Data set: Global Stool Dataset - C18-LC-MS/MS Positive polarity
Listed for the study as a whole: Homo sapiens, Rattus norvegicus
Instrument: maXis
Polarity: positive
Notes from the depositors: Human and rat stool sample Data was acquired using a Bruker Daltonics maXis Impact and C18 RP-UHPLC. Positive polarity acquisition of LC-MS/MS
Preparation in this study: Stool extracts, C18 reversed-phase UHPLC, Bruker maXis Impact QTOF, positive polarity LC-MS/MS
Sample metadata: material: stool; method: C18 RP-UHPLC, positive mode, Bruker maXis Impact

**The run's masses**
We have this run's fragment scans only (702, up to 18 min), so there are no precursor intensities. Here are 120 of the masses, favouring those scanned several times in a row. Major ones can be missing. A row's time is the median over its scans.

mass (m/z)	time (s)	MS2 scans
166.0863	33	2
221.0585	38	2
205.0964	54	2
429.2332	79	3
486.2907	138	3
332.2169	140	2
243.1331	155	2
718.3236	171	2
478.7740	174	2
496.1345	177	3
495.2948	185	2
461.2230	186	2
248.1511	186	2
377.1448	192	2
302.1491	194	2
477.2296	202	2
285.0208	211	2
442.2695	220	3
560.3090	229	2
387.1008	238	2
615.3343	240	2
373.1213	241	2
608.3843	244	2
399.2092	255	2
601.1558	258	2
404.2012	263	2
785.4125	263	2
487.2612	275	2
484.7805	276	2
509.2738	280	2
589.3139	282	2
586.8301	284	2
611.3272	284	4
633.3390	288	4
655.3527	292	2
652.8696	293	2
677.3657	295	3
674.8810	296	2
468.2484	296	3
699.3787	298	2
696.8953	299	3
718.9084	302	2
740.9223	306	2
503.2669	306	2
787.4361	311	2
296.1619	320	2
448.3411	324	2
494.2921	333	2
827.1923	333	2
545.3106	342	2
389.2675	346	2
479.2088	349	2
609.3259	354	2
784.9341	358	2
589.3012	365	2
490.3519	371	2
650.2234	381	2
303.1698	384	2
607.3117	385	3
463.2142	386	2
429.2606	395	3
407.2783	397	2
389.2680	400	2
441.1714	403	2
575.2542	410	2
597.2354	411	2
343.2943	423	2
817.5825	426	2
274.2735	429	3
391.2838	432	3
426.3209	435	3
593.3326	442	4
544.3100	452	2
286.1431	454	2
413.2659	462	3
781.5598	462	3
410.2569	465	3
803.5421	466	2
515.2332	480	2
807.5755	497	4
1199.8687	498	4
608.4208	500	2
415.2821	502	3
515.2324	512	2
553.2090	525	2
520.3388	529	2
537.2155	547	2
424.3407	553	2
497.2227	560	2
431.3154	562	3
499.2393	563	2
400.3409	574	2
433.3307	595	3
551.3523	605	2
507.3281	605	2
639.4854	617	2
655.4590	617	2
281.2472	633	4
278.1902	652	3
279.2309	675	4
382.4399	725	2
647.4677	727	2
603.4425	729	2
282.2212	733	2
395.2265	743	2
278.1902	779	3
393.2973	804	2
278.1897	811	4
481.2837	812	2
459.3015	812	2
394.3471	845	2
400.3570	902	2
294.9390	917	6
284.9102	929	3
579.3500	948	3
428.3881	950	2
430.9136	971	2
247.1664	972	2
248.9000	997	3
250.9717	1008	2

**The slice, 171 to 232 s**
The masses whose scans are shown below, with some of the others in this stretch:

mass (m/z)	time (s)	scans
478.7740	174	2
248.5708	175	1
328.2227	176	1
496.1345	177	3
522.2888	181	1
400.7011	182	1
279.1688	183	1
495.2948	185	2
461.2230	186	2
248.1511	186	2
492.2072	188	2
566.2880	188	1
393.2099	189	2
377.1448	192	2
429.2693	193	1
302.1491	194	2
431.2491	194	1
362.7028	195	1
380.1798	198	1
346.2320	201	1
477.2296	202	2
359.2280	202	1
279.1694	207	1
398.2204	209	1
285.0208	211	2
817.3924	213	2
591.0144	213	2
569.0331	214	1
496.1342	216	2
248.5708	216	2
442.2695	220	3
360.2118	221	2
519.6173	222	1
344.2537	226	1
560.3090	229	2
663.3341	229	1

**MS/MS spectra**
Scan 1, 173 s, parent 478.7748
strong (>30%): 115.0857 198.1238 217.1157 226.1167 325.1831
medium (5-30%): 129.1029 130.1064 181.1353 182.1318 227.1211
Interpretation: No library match. No confident formula. By mass alone: 115.0857 C5H11N2O+.

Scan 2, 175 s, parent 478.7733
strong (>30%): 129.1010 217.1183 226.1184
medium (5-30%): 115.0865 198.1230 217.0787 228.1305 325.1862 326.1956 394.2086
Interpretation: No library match. No confident formula. By mass alone: 115.0865 C5H11N2O+.

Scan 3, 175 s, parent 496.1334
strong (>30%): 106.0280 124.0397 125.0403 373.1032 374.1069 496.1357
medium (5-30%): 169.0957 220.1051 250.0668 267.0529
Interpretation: Ion C24H22N3O9+, likely [M+H]+ of C24H21N3O9; structure open. This scan alone may not settle the call. (p = 0.78).
Candidates for C24H21N3O9 [M+H]+, with the chance of each: 0.12 O=C(OC1C(O)C(O)C(O)C(OC(=O)c2cccnc2)C1OC(=O)c1cccnc1)c1cccnc1 | 0.12 O=C(OC1C(O)C(O)C(OC(=O)c2cccnc2)C(OC(=O)c2cccnc2)C1O)c1cccnc1 | 0.11 O=C(OCC1OC(OC(=O)c2cccnc2)C(O)C(OC(=O)c2cccnc2)C1O)c1cccnc1 | 0.65 none of these
Peaks: 496.1357 precursor | 373.1032 C18H17N2O7+ | 250.0668 C7H12N3O7+ | 169.0957 C8H13N2O2+ | 124.0397 C6H6NO2+ | 106.0280 C6H4NO+

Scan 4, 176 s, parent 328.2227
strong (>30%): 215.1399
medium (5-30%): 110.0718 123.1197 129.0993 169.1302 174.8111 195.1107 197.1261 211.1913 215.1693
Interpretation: Ion C16H30N3O4+, likely [M+H]+ of C16H29N3O4; structure open. This scan alone may not settle the call. (p = 0.76).
Candidates for C16H29N3O4 [M+H]+, with the chance of each: 0.35 Ile-Pro-Val, CCC(C)C(N)C(=O)N1CCCC1C(=O)NC(C(=O)O)C(C)C | 0.04 Leu-Pro-Val, CC(C)CC(N)C(=O)N1CCCC1C(=O)NC(C(=O)O)C(C)C | 0.61 none of these
Peaks: 215.1399 C13H17N3+• | 110.0718 C5H8N3+

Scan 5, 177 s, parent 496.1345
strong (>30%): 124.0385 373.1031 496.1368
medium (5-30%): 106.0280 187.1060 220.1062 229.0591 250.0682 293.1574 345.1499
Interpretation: Ion C24H22N3O9+, likely [M+H]+ of C24H21N3O9; structure open. This scan alone may not settle the call. (p = 0.89).
Candidates for C24H21N3O9 [M+H]+, with the chance of each: 0.14 O=C(OC1C(O)C(O)C(O)C(OC(=O)c2cccnc2)C1OC(=O)c1cccnc1)c1cccnc1 | 0.14 O=C(OC1C(O)C(O)C(OC(=O)c2cccnc2)C(OC(=O)c2cccnc2)C1O)c1cccnc1 | 0.13 O=C(OCC1OC(OC(=O)c2cccnc2)C(O)C(OC(=O)c2cccnc2)C1O)c1cccnc1 | 0.59 none of these
Peaks: 496.1368 precursor | 373.1031 C18H17N2O7+ | 229.0591 C12H9N2O3+ | 220.1062 C11H14N3O2+ | 124.0385 C6H6NO2+ | 106.0280 C6H4NO+

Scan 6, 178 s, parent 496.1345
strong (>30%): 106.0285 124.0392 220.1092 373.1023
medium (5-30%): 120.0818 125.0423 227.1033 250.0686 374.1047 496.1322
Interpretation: Ion C24H22N3O9+, likely [M+H]+ of C24H21N3O9; structure open. This scan alone may not settle the call. (p = 0.89).
Candidates for C24H21N3O9 [M+H]+, with the chance of each: 0.14 O=C(OC1C(O)C(O)C(O)C(OC(=O)c2cccnc2)C1OC(=O)c1cccnc1)c1cccnc1 | 0.14 O=C(OC1C(O)C(O)C(OC(=O)c2cccnc2)C(OC(=O)c2cccnc2)C1O)c1cccnc1 | 0.13 O=C(OCC1OC(OC(=O)c2cccnc2)C(O)C(OC(=O)c2cccnc2)C1O)c1cccnc1 | 0.59 none of these
Peaks: 496.1322 precursor | 373.1023 C18H17N2O7+ | 250.0686 C12H12NO5+ | 227.1033 C10H15N2O4+ | 220.1092 C13H16O3+• | 124.0392 C6H6NO2+ | 106.0285 C6H4NO+

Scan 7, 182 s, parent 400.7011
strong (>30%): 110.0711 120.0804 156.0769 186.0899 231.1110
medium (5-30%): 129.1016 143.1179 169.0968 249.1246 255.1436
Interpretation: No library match. No confident formula. By mass alone: 143.1179 C7H15N2O+, 120.0804 C8H10N+.

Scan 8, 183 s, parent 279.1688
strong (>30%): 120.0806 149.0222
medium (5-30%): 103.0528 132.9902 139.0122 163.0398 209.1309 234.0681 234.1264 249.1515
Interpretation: Ion formula C15H23N2O3+; adduct and structure open. This scan alone may not settle the call. Much of the strong signal is not assigned to this ion.

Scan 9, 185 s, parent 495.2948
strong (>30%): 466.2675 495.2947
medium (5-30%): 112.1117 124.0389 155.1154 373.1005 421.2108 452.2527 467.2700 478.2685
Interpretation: Ion C28H39N4O4+, likely [M+H]+ of C28H38N4O4; structure open. This scan alone may not settle the call. (p = 0.80).
Candidates for C28H38N4O4 [M+H]+, with the chance of each: 0.10 O=C1CC2NCCCNCCCCN(CCCN1)C(=O)CCc1ccc(O)c(c1)Oc1ccc2cc1 (in silico) | 0.90 none of these
Peaks: 495.2947 precursor | 478.2685 C28H36N3O4+ | 466.2675 C27H36N3O4+ | 452.2527 C26H34N3O4+ | 421.2108 C25H29N2O4+ | 124.0389 C6H6NO2+ | 112.1117 C7H14N+

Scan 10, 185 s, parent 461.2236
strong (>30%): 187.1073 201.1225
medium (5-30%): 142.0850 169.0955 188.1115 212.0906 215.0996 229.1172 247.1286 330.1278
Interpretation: Tentative composition C19H33N4O9+. (p = 0.56).
Peaks: 330.1278 C13H20N3O7+ | 247.1286 C10H19N2O5+ | 229.1172 C10H17N2O4+ | 212.0906 C10H14NO4+ | 201.1225 C9H17N2O3+ | 187.1073 C8H15N2O3+ | 142.0850 C7H12NO2+

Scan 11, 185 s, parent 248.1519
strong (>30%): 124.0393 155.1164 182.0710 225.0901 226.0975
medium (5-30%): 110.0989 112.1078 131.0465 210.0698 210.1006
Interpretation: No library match. No confident formula.

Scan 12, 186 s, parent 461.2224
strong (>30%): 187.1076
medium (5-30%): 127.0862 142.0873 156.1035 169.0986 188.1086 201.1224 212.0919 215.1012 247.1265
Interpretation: Ion C19H33N4O9+, likely [M+H]+ of C19H32N4O9; structure open. (p = 0.76).
Peaks: 247.1265 C10H19N2O5+ | 215.1012 C9H15N2O4+ | 212.0919 C10H14NO4+ | 201.1224 C9H17N2O3+ | 187.1076 C8H15N2O3+ | 127.0862 C6H11N2O+

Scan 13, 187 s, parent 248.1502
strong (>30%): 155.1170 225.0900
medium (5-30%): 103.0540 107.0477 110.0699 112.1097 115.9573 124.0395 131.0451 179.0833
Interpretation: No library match. No confident formula.

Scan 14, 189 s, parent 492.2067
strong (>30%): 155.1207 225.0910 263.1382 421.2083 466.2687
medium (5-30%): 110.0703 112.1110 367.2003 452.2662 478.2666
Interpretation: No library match. No confident formula. By mass alone: 112.1110 C7H14N+, 110.0703 C5H8N3+.

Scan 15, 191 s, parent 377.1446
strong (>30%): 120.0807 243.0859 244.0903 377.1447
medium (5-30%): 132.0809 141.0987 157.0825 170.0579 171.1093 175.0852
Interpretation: Tentatively Riboflavin, Cc1cc2nc3c(=O)[nH]c(=O)nc-3n(CC(O)C(O)C(O)CO)c2cc1C (C17H20N4O6, [M+H]+). (p = 0.58).
Candidates for C17H20N4O6 [M+H]+, with the chance of each: 0.58 Riboflavin, Cc1cc2nc3c(=O)[nH]c(=O)nc-3n(CC(O)C(O)C(O)CO)c2cc1C | 0.08 Cc1ccc2c(nc3c(=O)[nH]c(=O)nc-3n2CC(O)C(O)C(O)CO)c1C | 0.34 none of these
Peaks: 377.1447 precursor | 175.0852 C10H11N2O+ | 170.0579 C9H6N4+• | 132.0809 C9H10N+ | 120.0807 C8H10N+

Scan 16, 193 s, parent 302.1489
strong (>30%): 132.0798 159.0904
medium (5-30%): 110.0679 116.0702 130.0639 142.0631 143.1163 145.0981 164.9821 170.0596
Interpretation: Tentatively trp-pro, NC(Cc1c[nH]c2ccccc12)C(=O)N1CCCC1C(=O)O or a related isomer (C16H19N3O3, [M+H]+). (p = 0.59).
Candidates for C16H19N3O3 [M+H]+, with the chance of each: 0.47 trp-pro, NC(Cc1c[nH]c2ccccc12)C(=O)N1CCCC1C(=O)O | 0.04 NC(Cc1cc2ccccc2[nH]1)C(=O)N1CCCC1C(=O)O | 0.49 none of these
Peaks: 170.0596 C11H8NO+ | 159.0904 C10H11N2+ | 132.0798 C9H10N+ | 130.0639 C9H8N+ | 116.0702 C5H10NO2+

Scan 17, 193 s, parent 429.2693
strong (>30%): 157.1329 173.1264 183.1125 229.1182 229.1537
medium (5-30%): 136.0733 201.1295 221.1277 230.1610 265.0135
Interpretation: Ion C20H37N4O6+, likely [M+H]+ of C20H36N4O6; structure open. This scan alone may not settle the call. (p = 0.82).
Candidates for C20H36N4O6 [M+H]+, with the chance of each: 0.06 CCC(C)C(NC(=O)C1CCCN1C(=O)C(NC(=O)C(N)C(C)O)C(C)C)C(=O)O (in silico) | 0.05 CC(C)CC(NC(=O)C1CCCN1C(=O)C(NC(=O)C(N)C(C)O)C(C)C)C(=O)O (in silico) | 0.89 none of these
Peaks: 229.1537 C11H21N2O3+ | 229.1182 C10H17N2O4+ | 221.1277 C12H17N2O2+ | 183.1125 C9H15N2O2+ | 157.1329 C8H17N2O+

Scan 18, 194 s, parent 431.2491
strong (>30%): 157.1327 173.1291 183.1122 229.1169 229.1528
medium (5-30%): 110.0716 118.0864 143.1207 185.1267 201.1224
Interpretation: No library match. No confident formula. By mass alone: 118.0864 C5H12NO2+.

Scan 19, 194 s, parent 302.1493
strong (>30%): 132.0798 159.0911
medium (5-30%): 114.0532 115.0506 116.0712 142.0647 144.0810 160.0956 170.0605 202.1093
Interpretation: Tentatively trp-pro, NC(Cc1c[nH]c2ccccc12)C(=O)N1CCCC1C(=O)O or a related isomer (C16H19N3O3, [M+H]+). (p = 0.51).
Peaks: 170.0605 C11H8NO+ | 159.0911 C10H11N2+ | 144.0810 C10H10N+ | 142.0647 C10H8N+ | 132.0798 C9H10N+ | 116.0712 C5H10NO2+ | 115.0506 C4H7N2O2+

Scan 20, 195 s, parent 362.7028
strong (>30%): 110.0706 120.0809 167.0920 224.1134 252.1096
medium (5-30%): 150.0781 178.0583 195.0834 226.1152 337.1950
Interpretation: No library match. No confident formula. By mass alone: 120.0809 C8H10N+, 110.0706 C5H8N3+.

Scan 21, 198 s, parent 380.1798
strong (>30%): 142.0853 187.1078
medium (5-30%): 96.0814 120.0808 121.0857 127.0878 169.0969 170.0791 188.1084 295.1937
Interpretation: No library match. No confident formula. By mass alone: 121.0857 C5H13O3+, 120.0808 C8H10N+, 96.0814 C6H10N+.

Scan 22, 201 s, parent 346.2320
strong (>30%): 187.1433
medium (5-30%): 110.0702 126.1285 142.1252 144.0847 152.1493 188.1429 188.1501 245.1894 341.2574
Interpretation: Tentative composition C16H32N3O5+. This scan alone may not settle the call. (p = 0.56).
Candidates for C16H31N3O5 [M+H]+, with the chance of each: 0.05 Thr-Ile-Leu, CCC(C)C(NC(=O)C(N)C(C)O)C(=O)NC(CC(C)C)C(=O)O | 0.04 Thr-Ile-Ile, CCC(C)C(NC(=O)C(NC(=O)C(N)C(C)O)C(C)CC)C(=O)O | 0.03 Thr-Leu-Ile, CCC(C)C(NC(=O)C(CC(C)C)NC(=O)C(N)C(C)O)C(=O)O | 0.88 none of these
Peaks: 245.1894 C15H23N3+• | 188.1429 C13H18N+ | 187.1433 C9H19N2O2+ | 110.0702 C5H8N3+

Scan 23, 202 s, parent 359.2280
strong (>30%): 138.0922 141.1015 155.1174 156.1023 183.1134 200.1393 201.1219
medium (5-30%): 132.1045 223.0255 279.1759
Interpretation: Tentatively Asn-Ile-Leu, CCC(C)C(NC(=O)C(N)CC(N)=O)C(=O)NC(CC(C)C)C(=O)O or a related isomer (C16H30N4O5, [M+H]+). (p = 0.51). Likely class: Polypeptides.
Peaks: 201.1219 C9H17N2O3+ | 200.1393 C9H18N3O2+ | 156.1023 C8H14NO2+ | 155.1174 C8H15N2O+ | 141.1015 C7H13N2O+

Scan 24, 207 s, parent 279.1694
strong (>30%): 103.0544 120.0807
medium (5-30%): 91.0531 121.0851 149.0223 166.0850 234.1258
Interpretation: Tentatively 2-[[(2S)-2-amino-3-phenylpropanoyl]amino]hexanoic acid, CCCCC(NC(=O)C(N)Cc1ccccc1)C(=O)O or a related isomer (C15H22N2O3, [M+H]+). (p = 0.52). Likely class: Carboxylic acids and derivatives.
Peaks: 166.0850 C9H12NO2+ | 149.0223 C8H5O3+ | 120.0807 C8H10N+ | 103.0544 C8H7+ | 91.0531 C7H7+

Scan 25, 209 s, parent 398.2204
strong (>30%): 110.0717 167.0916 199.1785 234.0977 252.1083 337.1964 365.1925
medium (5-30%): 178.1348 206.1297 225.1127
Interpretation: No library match. No confident formula.

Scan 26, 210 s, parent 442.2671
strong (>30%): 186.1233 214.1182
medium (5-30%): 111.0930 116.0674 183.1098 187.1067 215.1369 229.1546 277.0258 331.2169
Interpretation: Tentative composition C25H36N3O4+. This scan alone may not settle the call. (p = 0.67).
Candidates for C25H35N3O4 [M+H]+, with the chance of each: 0.07 NCCCCN(CCCNC(=O)CCc1ccc(O)cc1)C(=O)CCc1ccc(O)cc1 (in silico) | 0.03 O=C(CCc1ccc(O)cc1)NCCCCNCCCNC(=O)CCc1ccc(O)cc1 (in silico) | 0.90 none of these
Peaks: 331.2169 C23H27N2+ | 229.1546 C11H21N2O3+ | 214.1182 C9H16N3O3+ | 187.1067 C8H15N2O3+ | 186.1233 C8H16N3O2+

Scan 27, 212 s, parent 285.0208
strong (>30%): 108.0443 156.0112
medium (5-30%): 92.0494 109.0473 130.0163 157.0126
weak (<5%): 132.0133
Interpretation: Likely Sulfachloropyridazine, Nc1ccc(S(=O)(=O)Nc2ccc(Cl)nn2)cc1 (C10H9ClN4O2S, [M+H]+). (p = 0.90).
Candidates for C10H9ClN4O2S [M+H]+, with the chance of each: 0.90 Sulfachloropyridazine, Nc1ccc(S(=O)(=O)Nc2ccc(Cl)nn2)cc1 | 0.04 Sulfaclozine, Nc1ccc(S(=O)(=O)Nc2cncc(Cl)n2)cc1 | 0.06 none of these
Peaks: 156.0112 C6H6NO2S+ | 130.0163 C4H5ClN3+ | 108.0443 C6H6NO+ | 92.0494 C6H6N+

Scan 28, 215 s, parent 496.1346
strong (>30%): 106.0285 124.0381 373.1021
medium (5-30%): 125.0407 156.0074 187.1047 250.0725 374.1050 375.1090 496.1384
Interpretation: Tentative composition C24H22N3O9+. (p = 0.59).
Candidates for C24H21N3O9 [M+H]+, with the chance of each: 0.23 O=C(OCC1OC(OC(=O)c2cccnc2)C(O)C(OC(=O)c2cccnc2)C1O)c1cccnc1 | 0.05 O=C(OC1C(O)C(O)C(O)C(OC(=O)c2cccnc2)C1OC(=O)c1cccnc1)c1cccnc1 | 0.04 O=C(OC1C(O)C(O)C(OC(=O)c2cccnc2)C(OC(=O)c2cccnc2)C1O)c1cccnc1 | 0.68 none of these
Peaks: 496.1384 precursor | 373.1021 C18H17N2O7+ | 250.0725 C15H10N2O2+• | 124.0381 C6H6NO2+ | 106.0285 C6H4NO+

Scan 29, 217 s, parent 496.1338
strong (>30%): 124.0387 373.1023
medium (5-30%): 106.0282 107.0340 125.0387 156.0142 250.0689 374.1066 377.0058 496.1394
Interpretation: Ion C24H22N3O9+, likely [M+H]+ of C24H21N3O9; structure open. This scan alone may not settle the call. (p = 0.86).
Candidates for C24H21N3O9 [M+H]+, with the chance of each: 0.14 O=C(OC1C(O)C(O)C(O)C(OC(=O)c2cccnc2)C1OC(=O)c1cccnc1)c1cccnc1 | 0.14 O=C(OC1C(O)C(O)C(OC(=O)c2cccnc2)C(OC(=O)c2cccnc2)C1O)c1cccnc1 | 0.13 O=C(OCC1OC(OC(=O)c2cccnc2)C(O)C(OC(=O)c2cccnc2)C1O)c1cccnc1 | 0.59 none of these
Peaks: 373.1023 C18H17N2O7+ | 250.0689 C12H12NO5+ | 156.0142 C2H6NO7+ | 124.0387 C6H6NO2+ | 106.0282 C6H4NO+

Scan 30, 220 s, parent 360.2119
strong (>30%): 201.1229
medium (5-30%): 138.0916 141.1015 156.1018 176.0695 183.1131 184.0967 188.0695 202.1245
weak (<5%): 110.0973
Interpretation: Tentative composition C16H30N3O6+. This scan alone may not settle the call. (p = 0.81).
Peaks: 201.1229 C9H17N2O3+ | 188.0695 C11H10NO2+ | 184.0967 C9H14NO3+ | 183.1131 C9H15N2O2+ | 176.0695 C10H10NO2+ | 156.1018 C8H14NO2+ | 141.1015 C7H13N2O+ | 138.0916 C8H12NO+

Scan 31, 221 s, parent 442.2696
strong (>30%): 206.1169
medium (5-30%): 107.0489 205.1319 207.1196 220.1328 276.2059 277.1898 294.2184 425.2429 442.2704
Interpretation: Ion C25H36N3O4+, likely [M+H]+ of C25H35N3O4; structure open. (p = 0.86).
Candidates for C25H35N3O4 [M+H]+, with the chance of each: 0.11 NCCCCN(CCCNC(=O)CCc1ccc(O)cc1)C(=O)CCc1ccc(O)cc1 (in silico) | 0.05 O=C(CCc1ccc(O)cc1)NCCCCNCCCNC(=O)CCc1ccc(O)cc1 (in silico) | 0.84 none of these
Peaks: 442.2704 precursor | 425.2429 C25H33N2O4+ | 277.1898 C16H25N2O2+ | 276.2059 C16H26N3O+ | 220.1328 C13H18NO2+ | 206.1169 C12H16NO2+ | 205.1319 C12H17N2O+ | 107.0489 C7H7O+

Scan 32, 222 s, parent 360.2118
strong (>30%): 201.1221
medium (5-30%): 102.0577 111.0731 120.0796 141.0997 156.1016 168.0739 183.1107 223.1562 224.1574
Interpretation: Tentative composition C16H30N3O6+. This scan alone may not settle the call. (p = 0.81).
Peaks: 223.1562 C13H21NO2+• | 201.1221 C9H17N2O3+ | 156.1016 C8H14NO2+ | 120.0796 C8H10N+

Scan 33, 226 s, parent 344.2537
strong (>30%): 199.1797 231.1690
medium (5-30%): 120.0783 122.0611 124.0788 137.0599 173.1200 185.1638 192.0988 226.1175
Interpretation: Tentative composition C17H34N3O4+. This scan alone may not settle the call.

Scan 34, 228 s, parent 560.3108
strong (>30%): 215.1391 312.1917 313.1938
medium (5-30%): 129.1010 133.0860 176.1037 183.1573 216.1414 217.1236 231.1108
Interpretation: Ion C28H42N5O7+, likely [M+H]+ of C28H41N5O7; structure open. This scan alone may not settle the call. (p = 0.76).
Candidates for C28H41N5O7 [M+H]+, with the chance of each: 0.16 CC(C)C(NC(=O)C1CCCN1C(=O)C1CCCN1C(=O)C(NC(=O)C(N)Cc1ccccc1)C(C)O)C(=O)O (in silico) | 0.84 none of these
Peaks: 312.1917 C15H26N3O4+ | 215.1391 C10H19N2O3+ | 129.1010 C6H13N2O+

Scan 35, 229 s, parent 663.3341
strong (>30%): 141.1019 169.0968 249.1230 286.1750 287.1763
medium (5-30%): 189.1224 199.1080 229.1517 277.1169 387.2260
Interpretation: Ion C31H47N6O10+, likely [M+H]+ of C31H46N6O10; structure open. (p = 0.88).
Candidates for C31H46N6O10 [M+H]+, with the chance of each: 0.19 CC(NC(=O)C1CCCN1C(=O)C(NC(=O)C(Cc1ccccc1)NC(=O)C(N)CCC(=O)O)C(C)O)C(=O)NC(C(=O)O)C(C)C (in silico) | 0.81 none of these
Peaks: 387.2260 C22H31N2O4+ | 286.1750 C13H24N3O4+ | 277.1169 C14H17N2O4+ | 249.1230 C13H17N2O3+ | 199.1080 C9H15N2O3+ | 189.1224 C8H17N2O3+ | 169.0968 C8H13N2O2+ | 141.1019 C7H13N2O+

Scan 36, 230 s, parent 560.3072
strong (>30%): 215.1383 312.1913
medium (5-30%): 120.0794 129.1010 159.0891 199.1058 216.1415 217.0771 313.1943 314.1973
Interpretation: Ion C28H42N5O7+, likely [M+H]+ of C28H41N5O7; structure open. (p = 0.92). Likely class: Polypeptides. This scan alone may not settle the call.
Candidates for C28H41N5O7 [M+H]+, with the chance of each: 0.19 CC(C)C(NC(=O)C1CCCN1C(=O)C1CCCN1C(=O)C(NC(=O)C(N)Cc1ccccc1)C(C)O)C(=O)O (in silico) | 0.81 none of these
Peaks: 312.1913 C15H26N3O4+ | 215.1383 C10H19N2O3+ | 199.1058 C7H13N5O2+• | 129.1010 C6H13N2O+ | 120.0794 C8H10N+

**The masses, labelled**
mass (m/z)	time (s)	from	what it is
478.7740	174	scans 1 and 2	no label
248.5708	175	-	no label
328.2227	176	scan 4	probably C16H29N3O4 [M+H]+
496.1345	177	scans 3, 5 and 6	probably C24H21N3O9 [M+H]+
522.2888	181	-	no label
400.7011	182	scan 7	no label
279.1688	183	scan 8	probably C15H23N2O3+ (the spectrum may be mixed)
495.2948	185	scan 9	probably C28H38N4O4 [M+H]+
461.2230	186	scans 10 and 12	probably C19H32N4O9 [M+H]+
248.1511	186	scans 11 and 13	no label
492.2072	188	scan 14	no label
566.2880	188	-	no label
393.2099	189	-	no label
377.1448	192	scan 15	tentatively Riboflavin, C17H20N4O6 [M+H]+
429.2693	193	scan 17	probably C20H36N4O6 [M+H]+
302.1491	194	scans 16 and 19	tentatively trp-pro or an isomer, C16H19N3O3 [M+H]+
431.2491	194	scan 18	no label
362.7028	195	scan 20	no label
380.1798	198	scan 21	no label
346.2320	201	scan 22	tentatively C16H32N3O5+
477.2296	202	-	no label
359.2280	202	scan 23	tentatively Asn-Ile-Leu or an isomer, C16H30N4O5 [M+H]+
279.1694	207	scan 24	tentatively 2-[[(2S)-2-amino-3-phenylpropanoyl]amino]hexanoic acid or an isomer, C15H22N2O3 [M+H]+
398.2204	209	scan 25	no label
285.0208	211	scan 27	likely Sulfachloropyridazine, C10H9ClN4O2S [M+H]+, often an added standard
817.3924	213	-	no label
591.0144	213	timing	probably [2M+Na]+ of the molecule that gives 285.0208 (likely Sulfachloropyridazine), often an added standard
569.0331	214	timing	probably [2M+H]+ of the molecule that gives 285.0208 (likely Sulfachloropyridazine), often an added standard
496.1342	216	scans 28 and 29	probably C24H21N3O9 [M+H]+
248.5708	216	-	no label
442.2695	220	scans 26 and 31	probably C25H35N3O4 [M+H]+
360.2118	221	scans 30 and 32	tentatively C16H30N3O6+
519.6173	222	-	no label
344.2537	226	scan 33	tentatively C17H34N3O4+
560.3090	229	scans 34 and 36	probably C28H41N5O7 [M+H]+
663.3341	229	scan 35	probably C31H46N6O10 [M+H]+

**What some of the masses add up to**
- At 211 s, 3 masses probably come from one molecule, likely Sulfachloropyridazine (C10H9ClN4O2S), often an added standard: 285.0208 [M+H]+, 569.0331 [2M+H]+ and 591.0144 [2M+Na]+.